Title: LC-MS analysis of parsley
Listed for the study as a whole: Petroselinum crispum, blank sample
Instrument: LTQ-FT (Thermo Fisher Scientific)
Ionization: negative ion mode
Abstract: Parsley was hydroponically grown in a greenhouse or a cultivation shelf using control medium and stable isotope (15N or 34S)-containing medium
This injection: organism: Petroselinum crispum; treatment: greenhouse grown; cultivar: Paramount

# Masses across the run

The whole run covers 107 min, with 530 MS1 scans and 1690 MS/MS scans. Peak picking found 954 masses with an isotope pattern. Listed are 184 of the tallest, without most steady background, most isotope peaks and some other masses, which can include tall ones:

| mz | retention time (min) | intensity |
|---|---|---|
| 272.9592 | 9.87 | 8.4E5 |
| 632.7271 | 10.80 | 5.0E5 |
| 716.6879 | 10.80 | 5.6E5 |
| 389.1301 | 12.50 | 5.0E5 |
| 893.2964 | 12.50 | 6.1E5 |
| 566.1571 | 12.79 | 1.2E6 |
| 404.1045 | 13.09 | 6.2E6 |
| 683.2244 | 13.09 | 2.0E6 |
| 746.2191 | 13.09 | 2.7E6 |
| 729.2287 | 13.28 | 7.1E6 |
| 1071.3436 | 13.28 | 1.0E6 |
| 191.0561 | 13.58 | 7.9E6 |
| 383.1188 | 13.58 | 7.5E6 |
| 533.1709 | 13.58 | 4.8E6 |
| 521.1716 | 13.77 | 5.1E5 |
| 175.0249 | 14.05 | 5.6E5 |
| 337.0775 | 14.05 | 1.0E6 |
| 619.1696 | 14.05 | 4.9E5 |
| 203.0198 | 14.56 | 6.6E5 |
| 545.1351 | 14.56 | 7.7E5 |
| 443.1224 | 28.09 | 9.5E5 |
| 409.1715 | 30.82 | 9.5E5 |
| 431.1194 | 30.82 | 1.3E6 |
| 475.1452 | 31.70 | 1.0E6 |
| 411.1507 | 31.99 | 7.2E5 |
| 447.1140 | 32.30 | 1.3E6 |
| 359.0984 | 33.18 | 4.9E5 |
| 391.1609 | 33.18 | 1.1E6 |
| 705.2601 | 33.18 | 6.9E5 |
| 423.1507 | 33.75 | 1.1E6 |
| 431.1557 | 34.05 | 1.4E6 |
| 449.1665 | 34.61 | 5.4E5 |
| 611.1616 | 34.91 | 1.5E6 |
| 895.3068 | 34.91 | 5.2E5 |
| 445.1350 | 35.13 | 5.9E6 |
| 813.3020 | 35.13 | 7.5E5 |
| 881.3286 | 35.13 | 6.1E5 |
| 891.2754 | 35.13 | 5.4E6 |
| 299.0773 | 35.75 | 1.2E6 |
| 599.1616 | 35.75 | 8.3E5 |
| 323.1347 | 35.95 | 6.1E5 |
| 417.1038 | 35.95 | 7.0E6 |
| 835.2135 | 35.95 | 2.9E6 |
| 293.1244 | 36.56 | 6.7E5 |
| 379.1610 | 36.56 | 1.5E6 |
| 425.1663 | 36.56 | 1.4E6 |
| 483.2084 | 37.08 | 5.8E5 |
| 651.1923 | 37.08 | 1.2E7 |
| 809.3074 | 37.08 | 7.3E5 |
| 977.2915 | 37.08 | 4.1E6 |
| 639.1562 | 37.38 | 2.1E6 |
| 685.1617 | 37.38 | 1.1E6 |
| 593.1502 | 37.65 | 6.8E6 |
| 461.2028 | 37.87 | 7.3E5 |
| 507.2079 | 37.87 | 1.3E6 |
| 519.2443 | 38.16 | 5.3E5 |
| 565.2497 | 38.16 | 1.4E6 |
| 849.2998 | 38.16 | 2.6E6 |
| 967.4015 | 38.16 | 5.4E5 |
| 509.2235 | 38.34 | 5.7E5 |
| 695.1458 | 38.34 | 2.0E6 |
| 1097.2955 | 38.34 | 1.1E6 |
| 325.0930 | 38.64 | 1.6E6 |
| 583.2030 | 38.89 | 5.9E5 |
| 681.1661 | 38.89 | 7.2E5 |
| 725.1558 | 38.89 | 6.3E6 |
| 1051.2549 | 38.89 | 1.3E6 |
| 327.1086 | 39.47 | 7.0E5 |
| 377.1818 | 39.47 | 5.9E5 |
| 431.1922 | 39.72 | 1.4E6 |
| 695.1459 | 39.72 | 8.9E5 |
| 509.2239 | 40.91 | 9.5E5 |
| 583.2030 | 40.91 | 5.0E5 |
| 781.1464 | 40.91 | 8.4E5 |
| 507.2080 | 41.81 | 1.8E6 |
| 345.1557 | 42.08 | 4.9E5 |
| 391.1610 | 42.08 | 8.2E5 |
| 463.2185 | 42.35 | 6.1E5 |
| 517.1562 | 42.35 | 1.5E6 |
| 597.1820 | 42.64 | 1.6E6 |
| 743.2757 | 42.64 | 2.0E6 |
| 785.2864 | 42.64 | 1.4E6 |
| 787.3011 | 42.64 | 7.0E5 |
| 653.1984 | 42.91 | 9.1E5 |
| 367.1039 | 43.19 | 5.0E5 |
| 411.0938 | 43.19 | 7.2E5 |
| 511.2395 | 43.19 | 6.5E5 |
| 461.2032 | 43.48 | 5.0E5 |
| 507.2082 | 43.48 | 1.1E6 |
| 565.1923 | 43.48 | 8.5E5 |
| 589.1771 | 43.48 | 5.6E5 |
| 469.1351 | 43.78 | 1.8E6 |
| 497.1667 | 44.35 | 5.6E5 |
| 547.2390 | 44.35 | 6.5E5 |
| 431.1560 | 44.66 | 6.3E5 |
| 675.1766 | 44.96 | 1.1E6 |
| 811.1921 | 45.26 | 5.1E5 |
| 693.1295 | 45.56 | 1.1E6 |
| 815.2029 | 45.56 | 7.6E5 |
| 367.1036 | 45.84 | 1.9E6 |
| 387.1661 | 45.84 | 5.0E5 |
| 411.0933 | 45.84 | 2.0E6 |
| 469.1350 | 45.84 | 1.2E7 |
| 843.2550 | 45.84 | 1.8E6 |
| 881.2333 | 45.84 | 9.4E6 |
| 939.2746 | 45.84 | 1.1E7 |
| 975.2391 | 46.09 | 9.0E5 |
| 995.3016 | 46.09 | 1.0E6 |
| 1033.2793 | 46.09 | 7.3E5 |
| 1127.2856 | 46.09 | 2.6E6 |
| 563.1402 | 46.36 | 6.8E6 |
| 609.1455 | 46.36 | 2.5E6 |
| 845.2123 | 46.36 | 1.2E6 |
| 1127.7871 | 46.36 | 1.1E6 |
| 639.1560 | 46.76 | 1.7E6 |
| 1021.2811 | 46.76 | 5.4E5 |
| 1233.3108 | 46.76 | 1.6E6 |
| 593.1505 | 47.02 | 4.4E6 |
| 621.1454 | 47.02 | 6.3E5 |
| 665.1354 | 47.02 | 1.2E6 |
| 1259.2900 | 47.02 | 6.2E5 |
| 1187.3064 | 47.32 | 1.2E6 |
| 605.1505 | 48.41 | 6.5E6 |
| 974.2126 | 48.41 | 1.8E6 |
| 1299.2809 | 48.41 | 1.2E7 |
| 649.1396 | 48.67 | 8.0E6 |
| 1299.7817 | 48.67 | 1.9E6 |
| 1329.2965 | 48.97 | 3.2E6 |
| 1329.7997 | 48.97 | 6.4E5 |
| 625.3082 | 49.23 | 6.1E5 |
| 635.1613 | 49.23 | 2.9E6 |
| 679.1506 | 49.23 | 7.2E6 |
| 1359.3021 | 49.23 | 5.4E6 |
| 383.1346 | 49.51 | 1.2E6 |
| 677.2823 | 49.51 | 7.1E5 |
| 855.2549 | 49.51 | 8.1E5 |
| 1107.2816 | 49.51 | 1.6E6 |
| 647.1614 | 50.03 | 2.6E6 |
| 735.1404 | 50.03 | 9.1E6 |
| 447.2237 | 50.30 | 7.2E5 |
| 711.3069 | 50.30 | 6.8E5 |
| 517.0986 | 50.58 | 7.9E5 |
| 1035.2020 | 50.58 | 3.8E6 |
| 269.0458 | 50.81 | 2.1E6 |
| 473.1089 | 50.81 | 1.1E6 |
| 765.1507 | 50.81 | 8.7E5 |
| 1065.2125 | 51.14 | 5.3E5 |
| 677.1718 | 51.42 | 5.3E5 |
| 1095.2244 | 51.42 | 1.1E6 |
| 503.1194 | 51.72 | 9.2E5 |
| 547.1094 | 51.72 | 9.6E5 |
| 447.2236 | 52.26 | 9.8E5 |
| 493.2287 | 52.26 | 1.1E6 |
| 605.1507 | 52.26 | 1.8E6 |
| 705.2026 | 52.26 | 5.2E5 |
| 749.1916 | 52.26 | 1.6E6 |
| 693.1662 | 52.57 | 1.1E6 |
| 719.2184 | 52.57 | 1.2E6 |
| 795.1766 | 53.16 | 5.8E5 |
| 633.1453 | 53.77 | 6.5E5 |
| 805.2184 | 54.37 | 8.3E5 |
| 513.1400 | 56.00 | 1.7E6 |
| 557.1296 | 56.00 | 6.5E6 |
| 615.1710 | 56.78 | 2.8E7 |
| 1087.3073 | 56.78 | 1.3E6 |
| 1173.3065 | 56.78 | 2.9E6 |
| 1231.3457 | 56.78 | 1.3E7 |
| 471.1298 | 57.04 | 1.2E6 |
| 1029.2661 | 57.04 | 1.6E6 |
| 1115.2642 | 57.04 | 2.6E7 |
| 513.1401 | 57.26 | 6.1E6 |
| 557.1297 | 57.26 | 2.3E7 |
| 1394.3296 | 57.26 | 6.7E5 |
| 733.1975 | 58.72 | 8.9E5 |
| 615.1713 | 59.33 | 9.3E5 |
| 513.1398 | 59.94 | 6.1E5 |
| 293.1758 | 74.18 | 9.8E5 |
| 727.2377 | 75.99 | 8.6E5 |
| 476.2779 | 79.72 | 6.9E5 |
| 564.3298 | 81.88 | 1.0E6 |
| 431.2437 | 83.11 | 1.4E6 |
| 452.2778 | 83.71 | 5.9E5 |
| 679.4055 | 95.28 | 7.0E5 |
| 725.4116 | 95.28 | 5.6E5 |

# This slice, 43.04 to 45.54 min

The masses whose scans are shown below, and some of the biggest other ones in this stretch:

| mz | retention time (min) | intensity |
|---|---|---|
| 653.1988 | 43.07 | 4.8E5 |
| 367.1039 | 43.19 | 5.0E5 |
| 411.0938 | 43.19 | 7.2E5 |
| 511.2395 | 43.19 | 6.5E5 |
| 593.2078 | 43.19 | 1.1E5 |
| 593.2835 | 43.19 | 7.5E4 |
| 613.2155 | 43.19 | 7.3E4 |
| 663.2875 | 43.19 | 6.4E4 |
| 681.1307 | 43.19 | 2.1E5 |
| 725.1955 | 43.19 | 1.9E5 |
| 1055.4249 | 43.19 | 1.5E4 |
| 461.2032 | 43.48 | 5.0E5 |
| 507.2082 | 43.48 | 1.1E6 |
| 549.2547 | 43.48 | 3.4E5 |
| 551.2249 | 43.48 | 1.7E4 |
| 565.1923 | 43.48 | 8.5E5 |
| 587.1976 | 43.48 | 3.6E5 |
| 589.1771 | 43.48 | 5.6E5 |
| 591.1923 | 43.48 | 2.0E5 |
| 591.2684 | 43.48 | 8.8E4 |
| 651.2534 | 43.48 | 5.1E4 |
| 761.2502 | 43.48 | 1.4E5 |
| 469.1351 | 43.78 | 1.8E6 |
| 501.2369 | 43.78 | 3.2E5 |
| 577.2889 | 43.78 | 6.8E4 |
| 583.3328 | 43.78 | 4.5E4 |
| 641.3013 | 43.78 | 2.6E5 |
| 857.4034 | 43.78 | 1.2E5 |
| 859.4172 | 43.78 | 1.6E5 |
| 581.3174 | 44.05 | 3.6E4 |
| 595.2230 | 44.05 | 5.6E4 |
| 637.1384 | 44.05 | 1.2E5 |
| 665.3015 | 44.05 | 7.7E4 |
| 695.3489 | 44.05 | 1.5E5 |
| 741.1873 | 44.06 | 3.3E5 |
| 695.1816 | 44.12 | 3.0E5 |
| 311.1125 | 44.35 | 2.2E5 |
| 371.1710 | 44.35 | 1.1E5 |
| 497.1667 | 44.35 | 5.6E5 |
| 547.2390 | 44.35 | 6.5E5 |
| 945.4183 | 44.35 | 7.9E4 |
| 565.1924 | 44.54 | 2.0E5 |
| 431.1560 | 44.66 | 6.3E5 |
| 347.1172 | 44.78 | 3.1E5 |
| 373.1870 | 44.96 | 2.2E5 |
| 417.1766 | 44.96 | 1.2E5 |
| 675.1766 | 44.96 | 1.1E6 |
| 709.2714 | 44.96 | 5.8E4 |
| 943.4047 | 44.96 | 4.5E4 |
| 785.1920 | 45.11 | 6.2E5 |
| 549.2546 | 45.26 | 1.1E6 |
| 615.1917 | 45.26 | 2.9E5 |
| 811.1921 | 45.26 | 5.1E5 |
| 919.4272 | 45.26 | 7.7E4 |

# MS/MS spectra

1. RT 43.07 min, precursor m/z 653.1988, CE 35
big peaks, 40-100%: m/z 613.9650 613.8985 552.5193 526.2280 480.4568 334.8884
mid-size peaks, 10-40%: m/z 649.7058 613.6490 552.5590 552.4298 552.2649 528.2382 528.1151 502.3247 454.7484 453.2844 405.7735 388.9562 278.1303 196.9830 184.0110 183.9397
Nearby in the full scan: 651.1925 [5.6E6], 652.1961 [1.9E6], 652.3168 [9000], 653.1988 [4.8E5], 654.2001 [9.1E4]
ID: Best ion formula, uncertain: C30H35O16-. What was isolated is the M+2 isotope of that ion.

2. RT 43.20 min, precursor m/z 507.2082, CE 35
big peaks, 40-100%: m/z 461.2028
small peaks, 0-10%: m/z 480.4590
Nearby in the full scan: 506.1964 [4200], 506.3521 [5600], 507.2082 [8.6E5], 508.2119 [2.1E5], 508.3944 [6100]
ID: Best ion formula, uncertain: C22H35O13-. Estimated probability 0.77.
Peak assignments:
461.2028 C21H33O11- (loss of CH2O2)

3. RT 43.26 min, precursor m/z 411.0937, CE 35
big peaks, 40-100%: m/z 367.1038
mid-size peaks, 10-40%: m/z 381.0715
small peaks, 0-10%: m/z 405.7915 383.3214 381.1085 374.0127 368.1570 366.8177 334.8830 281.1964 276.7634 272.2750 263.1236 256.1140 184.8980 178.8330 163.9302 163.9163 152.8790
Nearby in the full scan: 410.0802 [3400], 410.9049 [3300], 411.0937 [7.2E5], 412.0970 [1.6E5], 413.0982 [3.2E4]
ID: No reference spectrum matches. Formula candidates: C20H16FN4O3S-, score 0.62; C22H20ClN2O2S-, score 0.30. If right, neutral C20H17FN4O3S, [M-H]-. Mass differences fit CO2 to 367.1038.

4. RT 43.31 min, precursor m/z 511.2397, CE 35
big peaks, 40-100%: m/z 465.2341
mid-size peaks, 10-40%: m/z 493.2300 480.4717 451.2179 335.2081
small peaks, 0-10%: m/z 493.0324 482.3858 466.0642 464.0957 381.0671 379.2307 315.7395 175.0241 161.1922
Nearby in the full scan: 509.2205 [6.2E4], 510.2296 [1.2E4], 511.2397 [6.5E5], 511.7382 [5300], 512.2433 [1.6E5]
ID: The ion is C22H39O13-. Estimated probability 0.94.
Peak assignments:
175.0241 C6H7O6-
335.2081 C16H31O7-
451.2179 C20H35O11- (loss of C2H4O2)
465.2341 C21H37O11- (loss of CH2O2)
493.2300 C22H37O12- (loss of H2O)

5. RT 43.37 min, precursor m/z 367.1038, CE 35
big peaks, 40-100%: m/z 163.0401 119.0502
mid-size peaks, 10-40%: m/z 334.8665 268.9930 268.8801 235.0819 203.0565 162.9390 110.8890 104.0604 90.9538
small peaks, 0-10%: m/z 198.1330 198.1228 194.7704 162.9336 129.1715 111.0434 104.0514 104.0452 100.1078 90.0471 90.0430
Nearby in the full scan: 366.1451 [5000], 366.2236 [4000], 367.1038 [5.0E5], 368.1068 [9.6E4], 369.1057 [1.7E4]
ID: Best ion formula, uncertain: C17H19O9-. Estimated probability 0.81.
Peak assignments:
119.0502 C8H7O-
163.0401 C9H7O3-
203.0565 C8H11O6-
235.0819 C9H15O7-

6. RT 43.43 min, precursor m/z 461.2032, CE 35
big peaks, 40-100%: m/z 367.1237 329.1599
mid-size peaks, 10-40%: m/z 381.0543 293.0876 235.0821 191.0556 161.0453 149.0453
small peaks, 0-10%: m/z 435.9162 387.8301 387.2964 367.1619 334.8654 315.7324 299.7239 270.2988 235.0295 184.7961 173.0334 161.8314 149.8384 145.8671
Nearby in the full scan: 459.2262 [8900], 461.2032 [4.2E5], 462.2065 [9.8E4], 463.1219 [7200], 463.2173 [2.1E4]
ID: This mass peaks at the same time as that of scan 2, which has this ion among its fragments, so it may be a piece broken off in the ion source. Going by this scan only: The ion is C21H33O11-. Estimated probability 0.94.
Peak assignments:
149.0453 C5H9O5-
161.0453 C6H9O5-
191.0556 C7H11O6-
235.0821 C9H15O7-
293.0876 C11H17O9-
329.1599 C16H25O7-
367.1237 C14H23O11- (loss of C7H10)
367.1619 C15H27O10- (loss of C6H6O)

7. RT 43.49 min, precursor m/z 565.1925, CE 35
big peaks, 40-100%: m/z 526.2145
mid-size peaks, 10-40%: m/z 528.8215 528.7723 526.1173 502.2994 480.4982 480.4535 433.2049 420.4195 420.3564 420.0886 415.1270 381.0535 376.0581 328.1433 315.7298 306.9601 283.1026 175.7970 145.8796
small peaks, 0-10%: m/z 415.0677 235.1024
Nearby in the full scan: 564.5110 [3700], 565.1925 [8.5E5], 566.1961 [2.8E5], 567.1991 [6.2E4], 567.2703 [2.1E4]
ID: Best ion formula, uncertain: C27H33O13-. This scan alone may not settle the call. Much of the strong signal is not assigned to this ion.

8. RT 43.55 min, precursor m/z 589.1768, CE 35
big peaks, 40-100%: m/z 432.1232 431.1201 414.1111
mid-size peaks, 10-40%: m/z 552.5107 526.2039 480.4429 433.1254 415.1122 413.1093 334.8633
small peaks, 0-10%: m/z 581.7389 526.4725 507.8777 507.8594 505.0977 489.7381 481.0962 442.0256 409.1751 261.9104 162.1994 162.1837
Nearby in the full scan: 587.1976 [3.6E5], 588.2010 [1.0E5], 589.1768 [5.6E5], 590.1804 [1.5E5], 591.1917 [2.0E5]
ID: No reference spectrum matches. Formula candidates: C36H27F2N2O2S-, score 0.32.

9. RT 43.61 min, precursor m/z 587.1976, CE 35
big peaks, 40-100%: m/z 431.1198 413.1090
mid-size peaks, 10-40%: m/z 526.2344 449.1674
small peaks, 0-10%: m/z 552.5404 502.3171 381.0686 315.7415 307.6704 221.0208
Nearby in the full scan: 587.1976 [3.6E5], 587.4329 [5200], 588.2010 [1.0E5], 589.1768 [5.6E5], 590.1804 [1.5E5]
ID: Best ion formula, uncertain: C26H35O15-. Estimated probability 0.59.
Peak assignments:
381.0686 C13H17O13-
413.1090 C18H21O11-
431.1198 C18H23O12-
449.1674 C19H29O12-

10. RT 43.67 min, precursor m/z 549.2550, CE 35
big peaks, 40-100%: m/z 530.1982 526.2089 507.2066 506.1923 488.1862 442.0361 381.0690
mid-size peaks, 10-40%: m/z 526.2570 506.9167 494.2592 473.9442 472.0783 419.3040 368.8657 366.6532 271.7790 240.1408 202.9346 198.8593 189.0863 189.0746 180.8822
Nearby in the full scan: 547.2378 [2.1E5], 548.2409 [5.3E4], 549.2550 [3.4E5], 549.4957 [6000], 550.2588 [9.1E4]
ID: Best ion formula, uncertain: C25H41O13-. Much of the strong signal is not assigned to this ion.

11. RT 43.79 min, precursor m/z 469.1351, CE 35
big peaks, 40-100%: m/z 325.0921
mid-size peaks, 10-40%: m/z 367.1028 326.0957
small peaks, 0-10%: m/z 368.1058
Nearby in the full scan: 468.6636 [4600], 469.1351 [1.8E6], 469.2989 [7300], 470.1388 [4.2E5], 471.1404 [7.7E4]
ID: Likely formula C21H26O12 ([M-H]-, ion C21H25O12-). Estimated probability 0.99.
Peak assignments:
325.0921 C15H17O8-
367.1028 C17H19O9-

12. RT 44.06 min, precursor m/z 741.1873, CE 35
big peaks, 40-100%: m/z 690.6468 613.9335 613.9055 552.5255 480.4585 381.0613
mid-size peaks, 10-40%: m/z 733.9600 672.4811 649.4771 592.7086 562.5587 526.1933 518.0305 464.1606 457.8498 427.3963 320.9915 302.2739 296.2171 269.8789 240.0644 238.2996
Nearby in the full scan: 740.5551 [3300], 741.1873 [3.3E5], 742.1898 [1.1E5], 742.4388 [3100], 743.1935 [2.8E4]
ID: Best ion formula, uncertain: C32H37O20-. Much of the strong signal is not assigned to this ion.

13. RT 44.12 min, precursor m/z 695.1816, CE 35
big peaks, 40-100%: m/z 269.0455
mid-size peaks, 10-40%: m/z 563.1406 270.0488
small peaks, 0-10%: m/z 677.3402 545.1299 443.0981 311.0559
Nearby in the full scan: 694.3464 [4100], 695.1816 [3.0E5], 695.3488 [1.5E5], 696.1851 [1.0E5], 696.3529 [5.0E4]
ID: Likely formula C31H36O18 ([M-H]-, ion C31H35O18-). Estimated probability 0.89.
Peak assignments:
269.0455 C15H9O5-
311.0559 C17H11O6-
443.0981 C22H19O10-
545.1299 C26H25O13-
563.1406 C26H27O14-

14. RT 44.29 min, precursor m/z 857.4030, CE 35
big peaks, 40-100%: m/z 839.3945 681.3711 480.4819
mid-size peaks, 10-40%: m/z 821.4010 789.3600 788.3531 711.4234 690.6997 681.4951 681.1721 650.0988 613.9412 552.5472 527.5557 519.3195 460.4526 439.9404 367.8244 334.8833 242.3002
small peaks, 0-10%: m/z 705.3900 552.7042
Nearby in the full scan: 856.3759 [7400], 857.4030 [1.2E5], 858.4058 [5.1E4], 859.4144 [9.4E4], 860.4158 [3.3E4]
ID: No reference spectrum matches. Formula: undetermined. Mass differences fit H2O to 839.3945, C6H8O6 to 681.3711.

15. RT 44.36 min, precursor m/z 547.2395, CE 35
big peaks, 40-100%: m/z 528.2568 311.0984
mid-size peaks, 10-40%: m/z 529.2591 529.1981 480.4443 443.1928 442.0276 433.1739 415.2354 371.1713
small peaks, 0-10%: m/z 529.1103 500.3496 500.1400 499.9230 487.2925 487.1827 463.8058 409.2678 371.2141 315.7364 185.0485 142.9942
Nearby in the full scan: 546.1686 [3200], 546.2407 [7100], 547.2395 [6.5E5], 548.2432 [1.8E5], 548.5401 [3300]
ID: Best ion formula, uncertain: C25H39O13-. Much of the strong signal is not assigned to this ion.

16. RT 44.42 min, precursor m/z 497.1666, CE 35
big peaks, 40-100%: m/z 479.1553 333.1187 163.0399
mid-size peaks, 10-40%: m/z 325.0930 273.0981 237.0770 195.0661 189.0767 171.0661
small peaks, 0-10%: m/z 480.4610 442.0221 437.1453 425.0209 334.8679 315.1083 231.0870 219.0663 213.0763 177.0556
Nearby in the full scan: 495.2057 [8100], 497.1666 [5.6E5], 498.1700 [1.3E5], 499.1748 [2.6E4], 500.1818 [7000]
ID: The ion is C23H29O12-. Estimated probability 0.94.
Peak assignments:
163.0399 C9H7O3-
171.0661 C8H11O4-
177.0556 C10H9O3-
189.0767 C8H13O5-
195.0661 C10H11O4-
213.0763 C10H13O5-
219.0663 C12H11O4-
231.0870 C10H15O6-
237.0770 C12H13O5-
273.0981 C12H17O7-
315.1083 C14H19O8-
325.0930 C15H17O8-
333.1187 C14H21O9-
437.1453 C21H25O10- (loss of C2H4O2)
479.1553 C23H27O11- (loss of H2O)

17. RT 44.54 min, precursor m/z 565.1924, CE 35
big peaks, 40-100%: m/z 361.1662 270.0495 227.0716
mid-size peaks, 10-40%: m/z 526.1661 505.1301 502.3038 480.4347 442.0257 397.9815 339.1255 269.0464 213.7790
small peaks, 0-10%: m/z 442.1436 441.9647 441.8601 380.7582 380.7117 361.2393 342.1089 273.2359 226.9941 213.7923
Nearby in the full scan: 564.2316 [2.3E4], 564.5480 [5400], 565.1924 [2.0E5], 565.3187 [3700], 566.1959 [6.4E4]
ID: Best ion formula, uncertain: C27H33O13-.

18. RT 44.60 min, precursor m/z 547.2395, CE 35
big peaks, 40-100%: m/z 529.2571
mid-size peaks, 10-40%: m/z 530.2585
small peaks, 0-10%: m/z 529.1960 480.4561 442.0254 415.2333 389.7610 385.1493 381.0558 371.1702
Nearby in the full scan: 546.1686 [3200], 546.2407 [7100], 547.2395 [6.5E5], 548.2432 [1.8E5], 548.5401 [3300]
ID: Best ion formula, uncertain: C25H39O13-. Much of the strong signal is not assigned to this ion.

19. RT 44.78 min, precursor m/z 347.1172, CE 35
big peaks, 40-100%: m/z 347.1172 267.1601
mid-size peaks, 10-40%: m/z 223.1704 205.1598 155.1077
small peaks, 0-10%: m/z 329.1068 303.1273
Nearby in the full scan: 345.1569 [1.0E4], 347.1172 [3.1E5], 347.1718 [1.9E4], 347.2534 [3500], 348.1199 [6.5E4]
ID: Likely formula C15H24O7S ([M-H]-, ion C15H23O7S-). Estimated probability 0.96.
Peak assignments:
155.1077 C9H15O2-
205.1598 C14H21O-
223.1704 C14H23O2-
267.1601 C15H23O4- (loss of SO3)
303.1273 C14H23O5S- (loss of CO2)
329.1068 C15H21O6S- (loss of H2O)
347.1172 precursor

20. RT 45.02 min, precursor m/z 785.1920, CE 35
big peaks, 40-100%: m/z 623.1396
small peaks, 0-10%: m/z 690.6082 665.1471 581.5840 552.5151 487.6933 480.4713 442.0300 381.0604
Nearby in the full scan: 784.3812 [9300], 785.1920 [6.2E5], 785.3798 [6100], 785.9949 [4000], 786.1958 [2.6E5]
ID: Likely formula C37H38O19 ([M-H]-, ion C37H37O19-). Estimated probability 0.75.
Peak assignments:
381.0604 C20H13O8-
623.1396 C31H27O14-

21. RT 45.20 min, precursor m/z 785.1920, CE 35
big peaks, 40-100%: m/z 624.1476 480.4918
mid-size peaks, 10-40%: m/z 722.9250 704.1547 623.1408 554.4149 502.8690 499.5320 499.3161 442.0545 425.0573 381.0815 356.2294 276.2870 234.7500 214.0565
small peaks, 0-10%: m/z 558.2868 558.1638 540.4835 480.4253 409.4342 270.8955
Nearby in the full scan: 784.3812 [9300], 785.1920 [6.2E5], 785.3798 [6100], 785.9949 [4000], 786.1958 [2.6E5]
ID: The ion is C37H37O19-. Estimated probability 0.94.
Peak assignments:
381.0815 C17H17O10-
425.0573 C14H17O15-
442.0545 C21H14O11-•
623.1408 C31H27O14-
624.1476 C31H28O14-•

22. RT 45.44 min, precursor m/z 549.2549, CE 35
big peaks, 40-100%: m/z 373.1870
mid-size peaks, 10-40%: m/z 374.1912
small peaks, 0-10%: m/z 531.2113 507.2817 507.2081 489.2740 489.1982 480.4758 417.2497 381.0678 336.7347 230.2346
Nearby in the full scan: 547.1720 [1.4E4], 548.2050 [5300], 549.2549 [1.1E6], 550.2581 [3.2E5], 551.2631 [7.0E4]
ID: Best ion formula, uncertain: C25H41O13-. Estimated probability 0.81.
Peak assignments:
373.1870 C18H29O8-
381.0678 C13H17O13-
417.2497 C21H37O8-
489.1982 C22H33O12- (loss of C3H8O)
507.2081 C22H35O13- (loss of C3H6)

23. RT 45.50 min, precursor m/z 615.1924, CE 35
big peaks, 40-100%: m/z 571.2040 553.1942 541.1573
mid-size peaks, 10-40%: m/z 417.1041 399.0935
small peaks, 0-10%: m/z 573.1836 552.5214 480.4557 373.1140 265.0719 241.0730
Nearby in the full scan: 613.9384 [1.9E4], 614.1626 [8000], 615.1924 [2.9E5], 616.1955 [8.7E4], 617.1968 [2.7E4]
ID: Best ion formula, uncertain: C27H35O16-. Estimated probability 0.62.
Peak assignments:
265.0719 C13H13O6-
373.1140 C16H21O10-
399.0935 C17H19O11-
417.1041 C17H21O12-
541.1573 C24H29O14- (loss of C3H6O2)
553.1942 C26H33O13- (loss of CH2O3)
571.2040 C26H35O14- (loss of CO2)
573.1836 C25H33O15- (loss of C2H2O)

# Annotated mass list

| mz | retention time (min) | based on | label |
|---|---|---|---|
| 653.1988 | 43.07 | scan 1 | perhaps an isotope peak of C30H35O16- |
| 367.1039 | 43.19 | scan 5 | tentatively C17H19O9- |
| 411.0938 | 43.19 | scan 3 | unknown |
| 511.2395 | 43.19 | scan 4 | C22H39O13- |
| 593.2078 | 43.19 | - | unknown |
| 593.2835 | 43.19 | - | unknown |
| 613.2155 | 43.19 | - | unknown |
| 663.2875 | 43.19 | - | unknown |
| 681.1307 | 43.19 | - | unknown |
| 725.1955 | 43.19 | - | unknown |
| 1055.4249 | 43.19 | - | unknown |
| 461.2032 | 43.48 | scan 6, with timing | C21H33O11-, probably an in-source fragment of the molecule that gives 507.2082 (tentatively C22H35O13-) |
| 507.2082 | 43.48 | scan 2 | tentatively C22H35O13- |
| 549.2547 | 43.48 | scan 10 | tentatively C25H41O13- (the spectrum may be mixed) |
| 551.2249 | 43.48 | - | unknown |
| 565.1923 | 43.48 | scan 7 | tentatively C27H33O13- (the spectrum may be mixed) |
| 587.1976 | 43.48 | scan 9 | tentatively C26H35O15- |
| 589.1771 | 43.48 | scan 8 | unknown |
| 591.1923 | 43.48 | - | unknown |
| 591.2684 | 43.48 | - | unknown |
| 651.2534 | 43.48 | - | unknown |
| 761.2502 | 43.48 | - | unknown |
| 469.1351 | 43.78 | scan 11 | probably C21H26O12 [M-H]- |
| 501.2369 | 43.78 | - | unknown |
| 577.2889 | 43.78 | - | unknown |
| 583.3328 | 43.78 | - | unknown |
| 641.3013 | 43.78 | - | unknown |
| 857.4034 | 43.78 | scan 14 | unknown |
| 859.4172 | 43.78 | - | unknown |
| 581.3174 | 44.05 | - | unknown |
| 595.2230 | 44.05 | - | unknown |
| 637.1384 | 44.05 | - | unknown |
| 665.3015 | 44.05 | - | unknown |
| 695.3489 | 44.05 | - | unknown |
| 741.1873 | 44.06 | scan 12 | tentatively C32H37O20- (the spectrum may be mixed) |
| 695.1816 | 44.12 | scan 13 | probably C31H36O18 [M-H]- |
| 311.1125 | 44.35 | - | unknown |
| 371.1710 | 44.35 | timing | probably an in-source fragment of the molecule that gives 547.2390 (tentatively C25H39O13-) |
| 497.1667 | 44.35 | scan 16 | C23H29O12- |
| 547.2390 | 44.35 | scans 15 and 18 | tentatively C25H39O13- (the spectrum may be mixed) |
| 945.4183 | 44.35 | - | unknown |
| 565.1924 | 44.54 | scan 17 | tentatively C27H33O13- |
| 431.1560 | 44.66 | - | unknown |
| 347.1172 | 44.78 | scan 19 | probably C15H24O7S [M-H]- |
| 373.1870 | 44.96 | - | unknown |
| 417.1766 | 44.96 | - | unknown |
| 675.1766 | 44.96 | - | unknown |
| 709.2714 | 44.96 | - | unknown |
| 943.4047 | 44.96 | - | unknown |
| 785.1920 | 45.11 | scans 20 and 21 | probably C37H38O19 [M-H]- |
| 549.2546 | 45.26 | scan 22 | tentatively C25H41O13- |
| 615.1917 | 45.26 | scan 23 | tentatively C27H35O16- |
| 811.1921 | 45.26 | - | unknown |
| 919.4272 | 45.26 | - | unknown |